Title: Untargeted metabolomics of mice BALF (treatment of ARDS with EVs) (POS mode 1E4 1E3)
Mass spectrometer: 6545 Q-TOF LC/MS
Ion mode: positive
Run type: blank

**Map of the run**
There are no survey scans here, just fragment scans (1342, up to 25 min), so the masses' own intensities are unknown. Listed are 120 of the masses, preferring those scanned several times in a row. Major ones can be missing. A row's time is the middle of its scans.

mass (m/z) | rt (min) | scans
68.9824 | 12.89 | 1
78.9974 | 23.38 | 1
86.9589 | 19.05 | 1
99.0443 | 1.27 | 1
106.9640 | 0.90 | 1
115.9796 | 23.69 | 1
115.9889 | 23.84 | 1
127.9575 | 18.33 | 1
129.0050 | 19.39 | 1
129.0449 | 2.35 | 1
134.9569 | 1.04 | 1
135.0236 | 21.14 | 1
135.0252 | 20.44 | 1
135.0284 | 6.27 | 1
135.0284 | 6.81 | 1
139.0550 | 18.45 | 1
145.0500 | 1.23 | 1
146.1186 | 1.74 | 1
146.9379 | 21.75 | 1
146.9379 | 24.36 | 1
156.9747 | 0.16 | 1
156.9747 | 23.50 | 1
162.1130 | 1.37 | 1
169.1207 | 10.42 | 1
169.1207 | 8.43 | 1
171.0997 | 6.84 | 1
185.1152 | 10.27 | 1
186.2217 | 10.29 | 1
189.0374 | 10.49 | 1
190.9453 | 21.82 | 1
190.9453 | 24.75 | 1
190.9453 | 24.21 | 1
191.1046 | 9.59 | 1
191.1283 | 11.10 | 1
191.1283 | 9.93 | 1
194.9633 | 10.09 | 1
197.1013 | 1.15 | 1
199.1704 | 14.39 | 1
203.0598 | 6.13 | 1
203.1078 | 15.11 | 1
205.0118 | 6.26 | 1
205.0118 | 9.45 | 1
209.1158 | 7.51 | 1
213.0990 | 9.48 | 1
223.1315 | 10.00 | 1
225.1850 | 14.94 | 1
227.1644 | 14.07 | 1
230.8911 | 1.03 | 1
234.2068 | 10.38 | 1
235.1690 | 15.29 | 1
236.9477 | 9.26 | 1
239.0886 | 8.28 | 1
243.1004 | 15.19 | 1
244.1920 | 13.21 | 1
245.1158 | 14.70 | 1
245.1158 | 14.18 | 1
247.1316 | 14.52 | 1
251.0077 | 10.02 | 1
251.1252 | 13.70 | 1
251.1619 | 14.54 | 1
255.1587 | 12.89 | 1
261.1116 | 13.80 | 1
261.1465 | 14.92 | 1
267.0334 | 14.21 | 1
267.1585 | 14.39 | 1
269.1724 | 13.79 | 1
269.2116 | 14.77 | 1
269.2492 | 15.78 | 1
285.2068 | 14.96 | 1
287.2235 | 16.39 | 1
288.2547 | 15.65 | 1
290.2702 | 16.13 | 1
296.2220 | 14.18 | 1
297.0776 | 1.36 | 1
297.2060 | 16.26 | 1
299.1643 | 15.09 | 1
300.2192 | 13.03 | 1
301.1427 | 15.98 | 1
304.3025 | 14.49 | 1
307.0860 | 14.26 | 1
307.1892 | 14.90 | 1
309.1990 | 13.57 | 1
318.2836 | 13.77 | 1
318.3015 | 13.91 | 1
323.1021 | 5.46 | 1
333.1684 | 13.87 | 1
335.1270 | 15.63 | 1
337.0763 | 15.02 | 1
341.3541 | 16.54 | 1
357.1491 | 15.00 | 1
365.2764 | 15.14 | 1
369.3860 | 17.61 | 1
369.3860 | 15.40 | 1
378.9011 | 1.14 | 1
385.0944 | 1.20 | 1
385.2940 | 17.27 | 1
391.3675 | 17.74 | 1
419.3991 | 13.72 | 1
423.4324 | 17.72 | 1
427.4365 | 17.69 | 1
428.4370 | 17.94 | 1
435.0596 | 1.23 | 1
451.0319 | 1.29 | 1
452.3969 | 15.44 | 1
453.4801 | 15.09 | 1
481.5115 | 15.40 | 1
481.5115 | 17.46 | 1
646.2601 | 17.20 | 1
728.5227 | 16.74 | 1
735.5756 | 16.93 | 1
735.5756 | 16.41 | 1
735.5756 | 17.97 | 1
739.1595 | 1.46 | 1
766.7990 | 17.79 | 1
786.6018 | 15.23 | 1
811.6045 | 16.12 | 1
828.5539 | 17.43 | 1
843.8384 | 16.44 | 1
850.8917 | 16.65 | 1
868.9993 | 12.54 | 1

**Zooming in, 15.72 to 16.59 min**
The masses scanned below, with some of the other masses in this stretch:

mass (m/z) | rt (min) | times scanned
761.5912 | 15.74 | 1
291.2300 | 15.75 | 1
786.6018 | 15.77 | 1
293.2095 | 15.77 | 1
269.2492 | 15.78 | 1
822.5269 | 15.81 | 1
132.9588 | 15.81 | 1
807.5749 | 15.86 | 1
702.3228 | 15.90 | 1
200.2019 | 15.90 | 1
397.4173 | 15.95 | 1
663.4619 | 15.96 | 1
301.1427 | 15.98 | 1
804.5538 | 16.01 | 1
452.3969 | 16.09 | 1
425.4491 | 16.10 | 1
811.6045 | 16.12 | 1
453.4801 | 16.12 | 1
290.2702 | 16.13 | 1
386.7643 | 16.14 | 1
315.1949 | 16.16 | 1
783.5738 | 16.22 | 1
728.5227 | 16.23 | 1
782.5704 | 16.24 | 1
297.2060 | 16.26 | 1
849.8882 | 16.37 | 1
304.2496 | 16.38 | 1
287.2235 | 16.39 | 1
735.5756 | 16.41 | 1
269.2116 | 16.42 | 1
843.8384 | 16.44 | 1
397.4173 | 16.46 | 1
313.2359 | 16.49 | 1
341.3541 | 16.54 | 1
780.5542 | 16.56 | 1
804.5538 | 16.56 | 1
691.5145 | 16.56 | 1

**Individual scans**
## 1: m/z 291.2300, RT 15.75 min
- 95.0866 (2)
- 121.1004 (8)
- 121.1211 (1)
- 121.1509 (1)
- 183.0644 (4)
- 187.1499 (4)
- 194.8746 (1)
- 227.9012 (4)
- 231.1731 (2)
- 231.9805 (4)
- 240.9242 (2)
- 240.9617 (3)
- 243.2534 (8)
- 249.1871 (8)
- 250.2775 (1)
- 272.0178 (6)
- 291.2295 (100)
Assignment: Ion formula C17H32NaO2+; adduct and structure open. Another ion of the same compound would help confirm this.

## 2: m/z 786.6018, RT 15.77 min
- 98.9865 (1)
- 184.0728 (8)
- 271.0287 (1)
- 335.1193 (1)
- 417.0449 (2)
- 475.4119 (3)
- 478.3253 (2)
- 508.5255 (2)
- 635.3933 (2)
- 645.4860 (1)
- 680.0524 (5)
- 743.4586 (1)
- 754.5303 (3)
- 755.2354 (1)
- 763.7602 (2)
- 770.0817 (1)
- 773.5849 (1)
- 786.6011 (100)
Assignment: Level 3: PC 36:2 | C44H84NO8P | [M+H]+.
Peak assignments: 184.0728: C5H15NO4P+; 475.4119: C31H55O3+; 478.3253: C24H49NO6P+; 645.4860: C36H70O7P+ (C8H15NO lost); 786.6011: C44H85NO8P+ (precursor)

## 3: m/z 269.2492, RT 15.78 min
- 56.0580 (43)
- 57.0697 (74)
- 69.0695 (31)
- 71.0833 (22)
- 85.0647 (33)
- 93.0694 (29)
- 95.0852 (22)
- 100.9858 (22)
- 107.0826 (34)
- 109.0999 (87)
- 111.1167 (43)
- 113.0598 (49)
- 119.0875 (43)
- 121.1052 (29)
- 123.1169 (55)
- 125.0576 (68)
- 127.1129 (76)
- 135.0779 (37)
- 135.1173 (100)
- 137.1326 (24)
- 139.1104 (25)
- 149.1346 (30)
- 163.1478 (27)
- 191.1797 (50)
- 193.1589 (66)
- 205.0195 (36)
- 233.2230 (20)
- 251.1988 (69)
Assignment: Tentative composition C17H33O2+. Estimated probability 0.84.
Peak assignments: 57.0697: C4H9+; 69.0695: C5H9+; 85.0647: C5H9O+ (C12H24O lost); 93.0694: C7H9+; 95.0852: C7H11+ (C10H22O2 lost); 109.0999: C8H13+ (C9H20O2 lost); 111.1167: C8H15+ (C9H18O2 lost); 113.0598: C6H9O2+ (C11H24 lost); 123.1169: C9H15+ (C8H18O2 lost); 127.1129: C8H15O+ (C9H18O lost); 135.1173: C10H15+; 137.1326: C10H17+ (C7H16O2 lost); 139.1104: C9H15O+ (C8H18O lost); 191.1797: C14H23+

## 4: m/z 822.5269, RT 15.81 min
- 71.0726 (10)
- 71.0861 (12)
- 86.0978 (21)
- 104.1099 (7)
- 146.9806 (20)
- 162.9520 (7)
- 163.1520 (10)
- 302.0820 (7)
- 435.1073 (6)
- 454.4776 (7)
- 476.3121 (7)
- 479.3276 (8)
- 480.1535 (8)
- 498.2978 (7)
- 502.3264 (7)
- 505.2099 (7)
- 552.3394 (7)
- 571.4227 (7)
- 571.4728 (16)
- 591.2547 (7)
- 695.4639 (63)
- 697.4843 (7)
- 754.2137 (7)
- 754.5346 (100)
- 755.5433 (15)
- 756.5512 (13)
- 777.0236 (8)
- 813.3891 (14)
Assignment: No formula scored well. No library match.

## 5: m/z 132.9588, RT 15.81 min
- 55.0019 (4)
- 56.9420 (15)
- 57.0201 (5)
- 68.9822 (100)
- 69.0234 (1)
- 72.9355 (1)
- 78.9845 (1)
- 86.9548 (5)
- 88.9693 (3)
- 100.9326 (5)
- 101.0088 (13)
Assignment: Reads as inorganic or metal-containing ion. Estimated probability 0.80.

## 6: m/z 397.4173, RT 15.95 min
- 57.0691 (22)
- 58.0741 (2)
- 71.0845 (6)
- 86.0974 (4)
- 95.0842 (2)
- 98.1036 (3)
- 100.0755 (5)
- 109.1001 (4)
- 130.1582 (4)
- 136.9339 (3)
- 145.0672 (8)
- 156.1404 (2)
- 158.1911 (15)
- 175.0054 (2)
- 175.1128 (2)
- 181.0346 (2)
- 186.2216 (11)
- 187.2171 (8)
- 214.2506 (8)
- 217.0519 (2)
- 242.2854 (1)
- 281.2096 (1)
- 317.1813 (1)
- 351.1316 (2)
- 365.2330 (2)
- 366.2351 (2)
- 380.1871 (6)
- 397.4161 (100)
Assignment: Likely formula C25H52N2O ([M+H]+, ion C25H53N2O+). Estimated probability 0.87. Class: Organic carbonic acids and derivatives. This scan alone may not settle the call.
Ranked candidates for C25H52N2O [M+H]+: CCCCCCCCCCCCCCCCNC(=O)NCCCCCCCC (in silico): 17%; 1,1,3-tris(2-ethylhexyl)urea, CCCCC(CC)CNC(=O)N(CC(CC)CCCC)CC(CC)CCCC: 3%; not listed: 80%
Peak assignments: 57.0691: C4H9+; 71.0845: C5H11+; 86.0974: C5H12N+; 95.0842: C7H11+; 100.0755: C5H10NO+; 109.1001: C8H13+; 130.1582: C8H20N+; 158.1911: C10H24N+; 186.2216: C12H28N+; 187.2171: C11H27N2+; 242.2854: C16H36N+ (C9H17NO lost); 397.4161: C25H53N2O+ (precursor)

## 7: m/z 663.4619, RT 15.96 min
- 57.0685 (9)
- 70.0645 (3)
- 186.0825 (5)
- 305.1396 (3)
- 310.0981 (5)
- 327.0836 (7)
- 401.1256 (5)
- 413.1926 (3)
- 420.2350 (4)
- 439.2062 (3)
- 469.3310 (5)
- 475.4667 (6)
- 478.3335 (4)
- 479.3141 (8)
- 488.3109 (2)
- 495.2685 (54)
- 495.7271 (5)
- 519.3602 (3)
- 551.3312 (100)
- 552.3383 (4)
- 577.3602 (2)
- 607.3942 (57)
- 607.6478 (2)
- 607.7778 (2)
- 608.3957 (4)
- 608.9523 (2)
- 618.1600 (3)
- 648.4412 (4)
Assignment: [M+H]+ of C42H63O4P; best candidate, uncertain: Tris(2,4-di-tert-butylphenyl)phosphate, CC(C)(C)c1ccc(OP(=O)(Oc2ccc(C(C)(C)C)cc2C(C)(C)C)Oc2ccc(C(C)(C)C)cc2C(C)(C)C)c(C(C)(C)C)c1. This scan alone may not settle the call. Estimated probability 0.61.
Ranked candidates for C42H63O4P [M+H]+: Tris(2,4-di-tert-butylphenyl)phosphate, CC(C)(C)c1ccc(OP(=O)(Oc2ccc(C(C)(C)C)cc2C(C)(C)C)Oc2ccc(C(C)(C)C)cc2C(C)(C)C)c(C(C)(C)C)c1: 61%; tris(3,5-ditert-butylphenyl) phosphate, CC(C)(C)c1cc(OP(=O)(Oc2cc(C(C)(C)C)cc(C(C)(C)C)c2)Oc2cc(C(C)(C)C)cc(C(C)(C)C)c2)cc(C(C)(C)C)c1: 3%; not listed: 36%
Peak assignments: 57.0685: C4H9+; 495.2685: C30H40O4P+ (C12H24 lost); 551.3312: C34H48O4P+ (C8H16 lost); 607.3942: C38H56O4P+ (C4H8 lost)

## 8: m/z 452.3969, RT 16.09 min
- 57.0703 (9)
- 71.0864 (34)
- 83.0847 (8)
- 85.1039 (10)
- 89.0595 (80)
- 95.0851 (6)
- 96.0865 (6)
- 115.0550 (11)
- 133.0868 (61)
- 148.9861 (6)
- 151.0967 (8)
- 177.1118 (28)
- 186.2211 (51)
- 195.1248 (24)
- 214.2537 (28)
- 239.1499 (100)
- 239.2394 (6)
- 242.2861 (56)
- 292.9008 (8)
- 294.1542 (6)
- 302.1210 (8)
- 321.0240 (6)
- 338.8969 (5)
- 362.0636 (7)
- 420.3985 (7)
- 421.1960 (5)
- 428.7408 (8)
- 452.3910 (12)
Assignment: Tentative composition C24H54NO6+. Estimated probability 0.75.
Peak assignments: 57.0703: C4H9+; 71.0864: C5H11+; 83.0847: C6H11+; 95.0851: C7H11+; 115.0550: C9H7+; 151.0967: C6H15O4+; 186.2211: C12H28N+; 214.2537: C14H32N+; 239.1499: C10H23O6+; 239.2394: C16H31O+; 242.2861: C16H36N+; 452.3910: C24H54NO6+ (precursor)

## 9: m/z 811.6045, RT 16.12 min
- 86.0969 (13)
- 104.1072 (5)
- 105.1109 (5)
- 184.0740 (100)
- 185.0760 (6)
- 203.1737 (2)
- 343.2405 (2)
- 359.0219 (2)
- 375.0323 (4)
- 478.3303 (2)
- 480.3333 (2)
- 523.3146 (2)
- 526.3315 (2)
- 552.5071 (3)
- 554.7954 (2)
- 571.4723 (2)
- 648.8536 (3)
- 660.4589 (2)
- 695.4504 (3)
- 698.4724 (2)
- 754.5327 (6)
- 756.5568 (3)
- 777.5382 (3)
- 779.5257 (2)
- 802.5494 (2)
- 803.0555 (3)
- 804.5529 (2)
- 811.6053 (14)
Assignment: No formula scored well. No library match.

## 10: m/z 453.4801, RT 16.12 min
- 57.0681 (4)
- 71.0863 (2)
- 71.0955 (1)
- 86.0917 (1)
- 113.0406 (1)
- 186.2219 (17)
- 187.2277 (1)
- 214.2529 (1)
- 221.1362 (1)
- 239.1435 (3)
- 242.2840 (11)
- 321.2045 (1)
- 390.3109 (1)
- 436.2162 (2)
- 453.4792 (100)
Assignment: Tentatively 1-dodecyl-3-hexadecylurea, CCCCCCCCCCCCCCCCNC(=O)NCCCCCCCCCCCC or a related isomer (C29H60N2O, [M+H]+). Estimated probability 0.52.
Ranked candidates for C29H60N2O [M+H]+: 1-dodecyl-3-hexadecylurea, CCCCCCCCCCCCCCCCNC(=O)NCCCCCCCCCCCC: 44%; 3-dodecyl-1,1-dioctylurea, CCCCCCCCCCCCNC(=O)N(CCCCCCCC)CCCCCCCC: 3%; not listed: 53%
Peak assignments: 71.0863: C5H11+; 186.2219: C12H28N+; 242.2840: C16H36N+; 453.4792: C29H61N2O+ (precursor)

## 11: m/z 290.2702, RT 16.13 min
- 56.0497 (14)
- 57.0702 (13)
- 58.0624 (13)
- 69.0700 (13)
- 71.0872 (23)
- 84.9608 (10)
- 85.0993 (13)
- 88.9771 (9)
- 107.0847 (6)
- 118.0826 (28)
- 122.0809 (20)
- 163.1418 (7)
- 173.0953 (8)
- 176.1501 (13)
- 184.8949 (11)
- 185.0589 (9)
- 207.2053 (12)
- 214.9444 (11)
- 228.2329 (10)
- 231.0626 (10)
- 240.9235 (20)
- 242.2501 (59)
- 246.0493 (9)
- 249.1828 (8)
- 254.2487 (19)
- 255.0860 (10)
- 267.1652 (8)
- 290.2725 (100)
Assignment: Precursor loses 2 H2O to 254.2487. No formula scored well. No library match.

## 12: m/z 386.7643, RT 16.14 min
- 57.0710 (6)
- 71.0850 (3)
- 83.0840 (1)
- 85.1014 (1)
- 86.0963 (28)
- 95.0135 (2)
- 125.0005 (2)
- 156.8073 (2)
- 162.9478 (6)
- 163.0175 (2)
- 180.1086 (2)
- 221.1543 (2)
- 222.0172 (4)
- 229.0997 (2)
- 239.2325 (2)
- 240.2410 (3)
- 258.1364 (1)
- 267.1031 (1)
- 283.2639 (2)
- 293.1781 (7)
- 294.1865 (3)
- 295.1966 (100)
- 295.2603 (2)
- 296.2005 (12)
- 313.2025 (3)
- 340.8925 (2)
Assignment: No formula scored well. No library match.

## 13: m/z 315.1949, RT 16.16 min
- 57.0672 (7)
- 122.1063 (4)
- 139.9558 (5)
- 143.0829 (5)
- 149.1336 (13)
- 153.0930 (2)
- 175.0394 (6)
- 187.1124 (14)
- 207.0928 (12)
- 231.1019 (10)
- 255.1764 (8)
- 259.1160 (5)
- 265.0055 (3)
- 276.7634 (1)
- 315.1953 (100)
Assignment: Tentatively CC(C)c1ccc2c(c1)C(=O)CC1C(C)(C(=O)O)CCCC21C or a related isomer (C20H26O3, [M+H]+). This scan alone may not settle the call. Estimated probability 0.63.
Ranked candidates for C20H26O3 [M+H]+: CC(C)c1ccc2c(c1)C(=O)CC1C(C)(C(=O)O)CCCC21C: 36%; CC(C)c1ccc2c(c1)C(=O)CC1C(C)(OC=O)CCCC21C: 4%; not listed: 60%
Peak assignments: 149.1336: C11H17+ (C9H10O3 lost); 175.0394: C10H7O3+ (C10H20 lost); 187.1124: C13H15O+ (C7H12O2 lost); 231.1019: C14H15O3+ (C6H12 lost); 255.1764: C18H23O+ (C2H4O2 lost); 315.1953: C20H27O3+ (precursor)

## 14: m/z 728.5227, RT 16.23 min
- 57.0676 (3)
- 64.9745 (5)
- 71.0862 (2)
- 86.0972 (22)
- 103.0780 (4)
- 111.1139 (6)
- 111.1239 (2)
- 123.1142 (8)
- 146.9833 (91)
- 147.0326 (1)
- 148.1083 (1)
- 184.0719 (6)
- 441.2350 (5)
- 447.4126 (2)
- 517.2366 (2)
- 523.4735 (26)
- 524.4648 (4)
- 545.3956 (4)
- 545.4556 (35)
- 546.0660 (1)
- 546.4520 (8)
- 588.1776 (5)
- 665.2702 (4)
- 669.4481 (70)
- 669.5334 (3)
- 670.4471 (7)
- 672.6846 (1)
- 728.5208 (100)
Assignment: Likely formula C38H76NO8P ([M+Na]+, ion C38H76NNaO8P+). Estimated probability 0.73.
Peak assignments: 86.0972: C5H12N+; 441.2350: C21H39NaO6P+; 546.4520: C32H61NNaO4+ (C6H15O4P lost); 669.4481: C35H67NaO8P+ (C3H9N lost); 670.4471: C34H66NNaO8P+ (C4H10 lost); 728.5208: C38H76NNaO8P+ (precursor)

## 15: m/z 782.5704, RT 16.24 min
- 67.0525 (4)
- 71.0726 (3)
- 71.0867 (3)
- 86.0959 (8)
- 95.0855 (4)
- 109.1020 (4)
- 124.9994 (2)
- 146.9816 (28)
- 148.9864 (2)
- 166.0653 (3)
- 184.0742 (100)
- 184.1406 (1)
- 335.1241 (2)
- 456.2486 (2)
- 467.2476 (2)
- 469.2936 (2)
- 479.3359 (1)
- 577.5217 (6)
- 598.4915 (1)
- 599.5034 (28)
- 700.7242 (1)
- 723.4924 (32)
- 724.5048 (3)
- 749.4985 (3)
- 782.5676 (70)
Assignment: Ion formula C42H82NNaO8P+; adduct and structure open. Estimated probability 0.97. Class: Glycerophospholipids.
Peak assignments: 86.0959: C5H12N+; 95.0855: C7H11+; 146.9816: C2H5NaO4P+; 723.4924: C39H73NaO8P+ (C3H9N lost); 782.5676: C42H82NNaO8P+ (precursor)

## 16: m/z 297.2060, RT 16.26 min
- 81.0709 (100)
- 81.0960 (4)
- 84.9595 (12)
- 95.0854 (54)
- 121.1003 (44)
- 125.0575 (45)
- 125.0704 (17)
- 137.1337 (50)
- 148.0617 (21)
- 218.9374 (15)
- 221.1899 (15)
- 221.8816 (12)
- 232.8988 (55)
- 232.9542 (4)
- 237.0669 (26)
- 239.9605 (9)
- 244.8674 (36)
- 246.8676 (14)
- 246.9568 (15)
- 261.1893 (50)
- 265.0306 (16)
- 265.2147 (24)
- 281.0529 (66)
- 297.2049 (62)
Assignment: Ion formula C15H30NaO4+; adduct and structure open. Another ion of the same compound would help confirm this.

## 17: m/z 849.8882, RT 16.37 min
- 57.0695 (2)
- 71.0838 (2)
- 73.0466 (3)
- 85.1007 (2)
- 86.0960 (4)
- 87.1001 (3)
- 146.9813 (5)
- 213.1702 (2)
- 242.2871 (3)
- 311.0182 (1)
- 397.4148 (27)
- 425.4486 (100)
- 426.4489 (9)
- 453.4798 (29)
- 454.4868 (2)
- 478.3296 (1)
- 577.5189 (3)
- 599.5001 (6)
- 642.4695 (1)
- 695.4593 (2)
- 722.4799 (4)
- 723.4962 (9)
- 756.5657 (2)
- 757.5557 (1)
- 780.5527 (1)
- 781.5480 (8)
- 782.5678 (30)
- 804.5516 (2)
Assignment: Tentatively 1-dodecyl-3-tetradecylurea, CCCCCCCCCCCCCCNC(=O)NCCCCCCCCCCCC or a related isomer (C27H56N2O, [2M+H]+). Another ion of the same compound would help confirm this. Estimated probability 0.65.
Peak assignments: 397.4148: C25H53N2O+; 425.4486: C27H57N2O+; 453.4798: C29H61N2O+

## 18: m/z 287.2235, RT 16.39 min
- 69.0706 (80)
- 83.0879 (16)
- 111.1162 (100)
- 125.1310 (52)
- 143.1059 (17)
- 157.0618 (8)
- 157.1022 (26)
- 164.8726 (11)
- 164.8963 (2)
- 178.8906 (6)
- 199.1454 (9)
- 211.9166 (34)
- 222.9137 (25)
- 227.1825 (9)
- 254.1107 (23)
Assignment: Likely 2,2,4-Trimethyl-1,3-pentadienol diisobutyrate, CC(C)C(=O)OCC(C)(C)C(OC(=O)C(C)C)C(C)C (C16H30O4, [M+H]+). Estimated probability 0.84.
Ranked candidates for C16H30O4 [M+H]+: 2,2,4-Trimethyl-1,3-pentadienol diisobutyrate, CC(C)C(=O)OCC(C)(C)C(OC(=O)C(C)C)C(C)C: 84%; not listed: 16%
Peak assignments: 69.0706: C5H9+; 111.1162: C8H15+ (C8H16O4 lost); 125.1310: C9H17+ (C7H14O4 lost); 143.1059: C8H15O2+ (C8H16O2 lost); 157.1022: C12H13+

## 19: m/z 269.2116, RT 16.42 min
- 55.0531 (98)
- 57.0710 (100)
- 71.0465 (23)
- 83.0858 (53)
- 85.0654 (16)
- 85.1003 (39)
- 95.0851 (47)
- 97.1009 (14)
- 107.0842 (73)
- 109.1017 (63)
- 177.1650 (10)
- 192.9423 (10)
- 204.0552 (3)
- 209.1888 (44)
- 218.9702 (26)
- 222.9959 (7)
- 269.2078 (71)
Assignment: Precursor loses C2H4O2 to 209.1888. Candidate ion formulas, none certain: C16H29O3+, score 0.85. Assuming C16H29O3+: fragments: 209.1888 C14H25O+, 177.1650 C13H21+, 109.1017 C8H13+, 107.0842 C8H11+, 97.1009 C7H13+, 95.0851 C7H11+, 85.1003 C6H13+, 85.0654 C5H9O+, 83.0858 C6H11+, 57.0710 C4H9+, 55.0531 C4H7+. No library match. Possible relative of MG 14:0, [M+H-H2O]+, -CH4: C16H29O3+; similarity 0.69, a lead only.

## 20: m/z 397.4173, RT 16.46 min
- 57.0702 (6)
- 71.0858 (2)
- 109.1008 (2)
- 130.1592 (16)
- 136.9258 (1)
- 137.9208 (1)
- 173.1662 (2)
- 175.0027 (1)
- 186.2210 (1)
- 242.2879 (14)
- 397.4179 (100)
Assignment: Likely formula C25H52N2O ([M+H]+, ion C25H53N2O+). Estimated probability 0.98.
Ranked candidates for C25H52N2O [M+H]+: CCCCCCCCCCCCCCCCNC(=O)NCCCCCCCC (in silico): 21%; 1,1,3-tris(2-ethylhexyl)urea, CCCCC(CC)CNC(=O)N(CC(CC)CCCC)CC(CC)CCCC: 4%; not listed: 75%
Peak assignments: 57.0702: C4H9+; 71.0858: C5H11+; 109.1008: C8H13+; 130.1592: C8H20N+; 173.1662: C9H21N2O+; 397.4179: C25H53N2O+ (precursor)

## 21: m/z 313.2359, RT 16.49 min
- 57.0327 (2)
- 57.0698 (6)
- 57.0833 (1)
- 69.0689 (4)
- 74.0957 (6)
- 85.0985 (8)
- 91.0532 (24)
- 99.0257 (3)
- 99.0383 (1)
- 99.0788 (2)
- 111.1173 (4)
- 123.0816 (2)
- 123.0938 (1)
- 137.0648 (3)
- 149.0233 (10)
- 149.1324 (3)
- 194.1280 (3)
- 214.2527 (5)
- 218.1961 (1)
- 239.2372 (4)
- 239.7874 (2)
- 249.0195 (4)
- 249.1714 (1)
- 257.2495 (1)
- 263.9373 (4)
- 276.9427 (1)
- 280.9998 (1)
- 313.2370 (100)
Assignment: No formula scored well. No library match.

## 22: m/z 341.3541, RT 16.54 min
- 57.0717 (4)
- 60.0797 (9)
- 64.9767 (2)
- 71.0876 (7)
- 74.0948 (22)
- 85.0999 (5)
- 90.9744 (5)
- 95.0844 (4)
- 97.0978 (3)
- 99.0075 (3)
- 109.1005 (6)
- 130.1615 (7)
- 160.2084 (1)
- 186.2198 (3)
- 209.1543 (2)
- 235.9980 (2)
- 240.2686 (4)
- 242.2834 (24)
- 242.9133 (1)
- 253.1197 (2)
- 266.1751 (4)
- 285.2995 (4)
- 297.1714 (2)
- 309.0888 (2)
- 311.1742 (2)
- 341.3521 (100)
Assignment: Candidate ion formulas, none certain: C21H45N2O+, score 0.32. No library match.

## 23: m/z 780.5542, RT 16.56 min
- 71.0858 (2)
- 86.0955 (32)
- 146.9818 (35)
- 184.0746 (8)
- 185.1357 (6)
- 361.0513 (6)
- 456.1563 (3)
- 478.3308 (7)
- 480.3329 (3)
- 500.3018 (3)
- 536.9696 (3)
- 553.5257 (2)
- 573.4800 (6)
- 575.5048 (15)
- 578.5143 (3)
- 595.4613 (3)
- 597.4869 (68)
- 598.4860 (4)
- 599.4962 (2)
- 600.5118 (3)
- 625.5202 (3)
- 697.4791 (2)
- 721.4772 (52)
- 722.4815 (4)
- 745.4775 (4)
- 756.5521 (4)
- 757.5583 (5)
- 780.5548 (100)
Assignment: Likely formula C42H80NO8P ([M+Na]+, ion C42H80NNaO8P+). Estimated probability 0.93.
Peak assignments: 86.0955: C5H12N+; 146.9818: C2H5NaO4P+; 721.4772: C39H71NaO8P+ (C3H9N lost); 780.5548: C42H80NNaO8P+ (precursor)

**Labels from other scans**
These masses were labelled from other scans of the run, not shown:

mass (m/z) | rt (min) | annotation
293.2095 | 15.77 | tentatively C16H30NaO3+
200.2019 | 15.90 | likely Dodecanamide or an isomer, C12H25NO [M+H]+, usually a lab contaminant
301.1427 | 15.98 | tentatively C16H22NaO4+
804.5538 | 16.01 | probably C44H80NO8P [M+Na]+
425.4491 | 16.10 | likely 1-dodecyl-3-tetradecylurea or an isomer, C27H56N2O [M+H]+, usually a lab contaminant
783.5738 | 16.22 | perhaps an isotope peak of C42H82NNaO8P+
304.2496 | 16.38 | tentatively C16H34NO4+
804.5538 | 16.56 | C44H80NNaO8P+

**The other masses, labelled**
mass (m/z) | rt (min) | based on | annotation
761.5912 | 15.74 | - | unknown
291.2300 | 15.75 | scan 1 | probably C17H32NaO2+
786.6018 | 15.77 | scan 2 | PC 36:2, C44H84NO8P [M+H]+
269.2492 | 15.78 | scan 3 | tentatively C17H33O2+
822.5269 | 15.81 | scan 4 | unknown
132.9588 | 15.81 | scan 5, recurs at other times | probably an inorganic or metal-containing ion (perhaps background, or a peak's tail)
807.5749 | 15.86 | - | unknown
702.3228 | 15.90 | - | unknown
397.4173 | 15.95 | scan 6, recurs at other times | probably C25H52N2O [M+H]+ (perhaps background, or a peak's tail)
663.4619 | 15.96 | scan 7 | tentatively Tris(2,4-di-tert-butylphenyl)phosphate, C42H63O4P [M+H]+, usually a lab contaminant
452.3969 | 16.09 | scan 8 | tentatively C24H54NO6+
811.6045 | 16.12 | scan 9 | unknown
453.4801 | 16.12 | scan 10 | tentatively 1-dodecyl-3-hexadecylurea or an isomer, C29H60N2O [M+H]+, usually a lab contaminant
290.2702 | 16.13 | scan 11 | unknown
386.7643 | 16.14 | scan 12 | unknown
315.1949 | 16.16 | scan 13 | tentatively CC(C)c1ccc2c(c1)C(=O)CC1C(C)(C(=O)O)CCCC21C or an isomer, C20H26O3 [M+H]+
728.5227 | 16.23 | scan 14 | probably C38H76NO8P [M+Na]+
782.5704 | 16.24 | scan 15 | C42H82NNaO8P+
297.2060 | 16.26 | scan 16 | probably C15H30NaO4+
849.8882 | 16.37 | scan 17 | tentatively 1-dodecyl-3-tetradecylurea or an isomer, C27H56N2O [2M+H]+, usually a lab contaminant
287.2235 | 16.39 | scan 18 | likely 2,2,4-Trimethyl-1,3-pentadienol diisobutyrate, C16H30O4 [M+H]+, usually a lab contaminant
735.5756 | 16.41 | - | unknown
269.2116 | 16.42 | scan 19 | unknown
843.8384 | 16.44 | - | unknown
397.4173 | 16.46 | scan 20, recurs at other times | probably C25H52N2O [M+H]+ (perhaps background, or a peak's tail)
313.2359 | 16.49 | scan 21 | unknown
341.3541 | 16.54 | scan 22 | unknown
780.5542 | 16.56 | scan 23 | probably C42H80NO8P [M+Na]+
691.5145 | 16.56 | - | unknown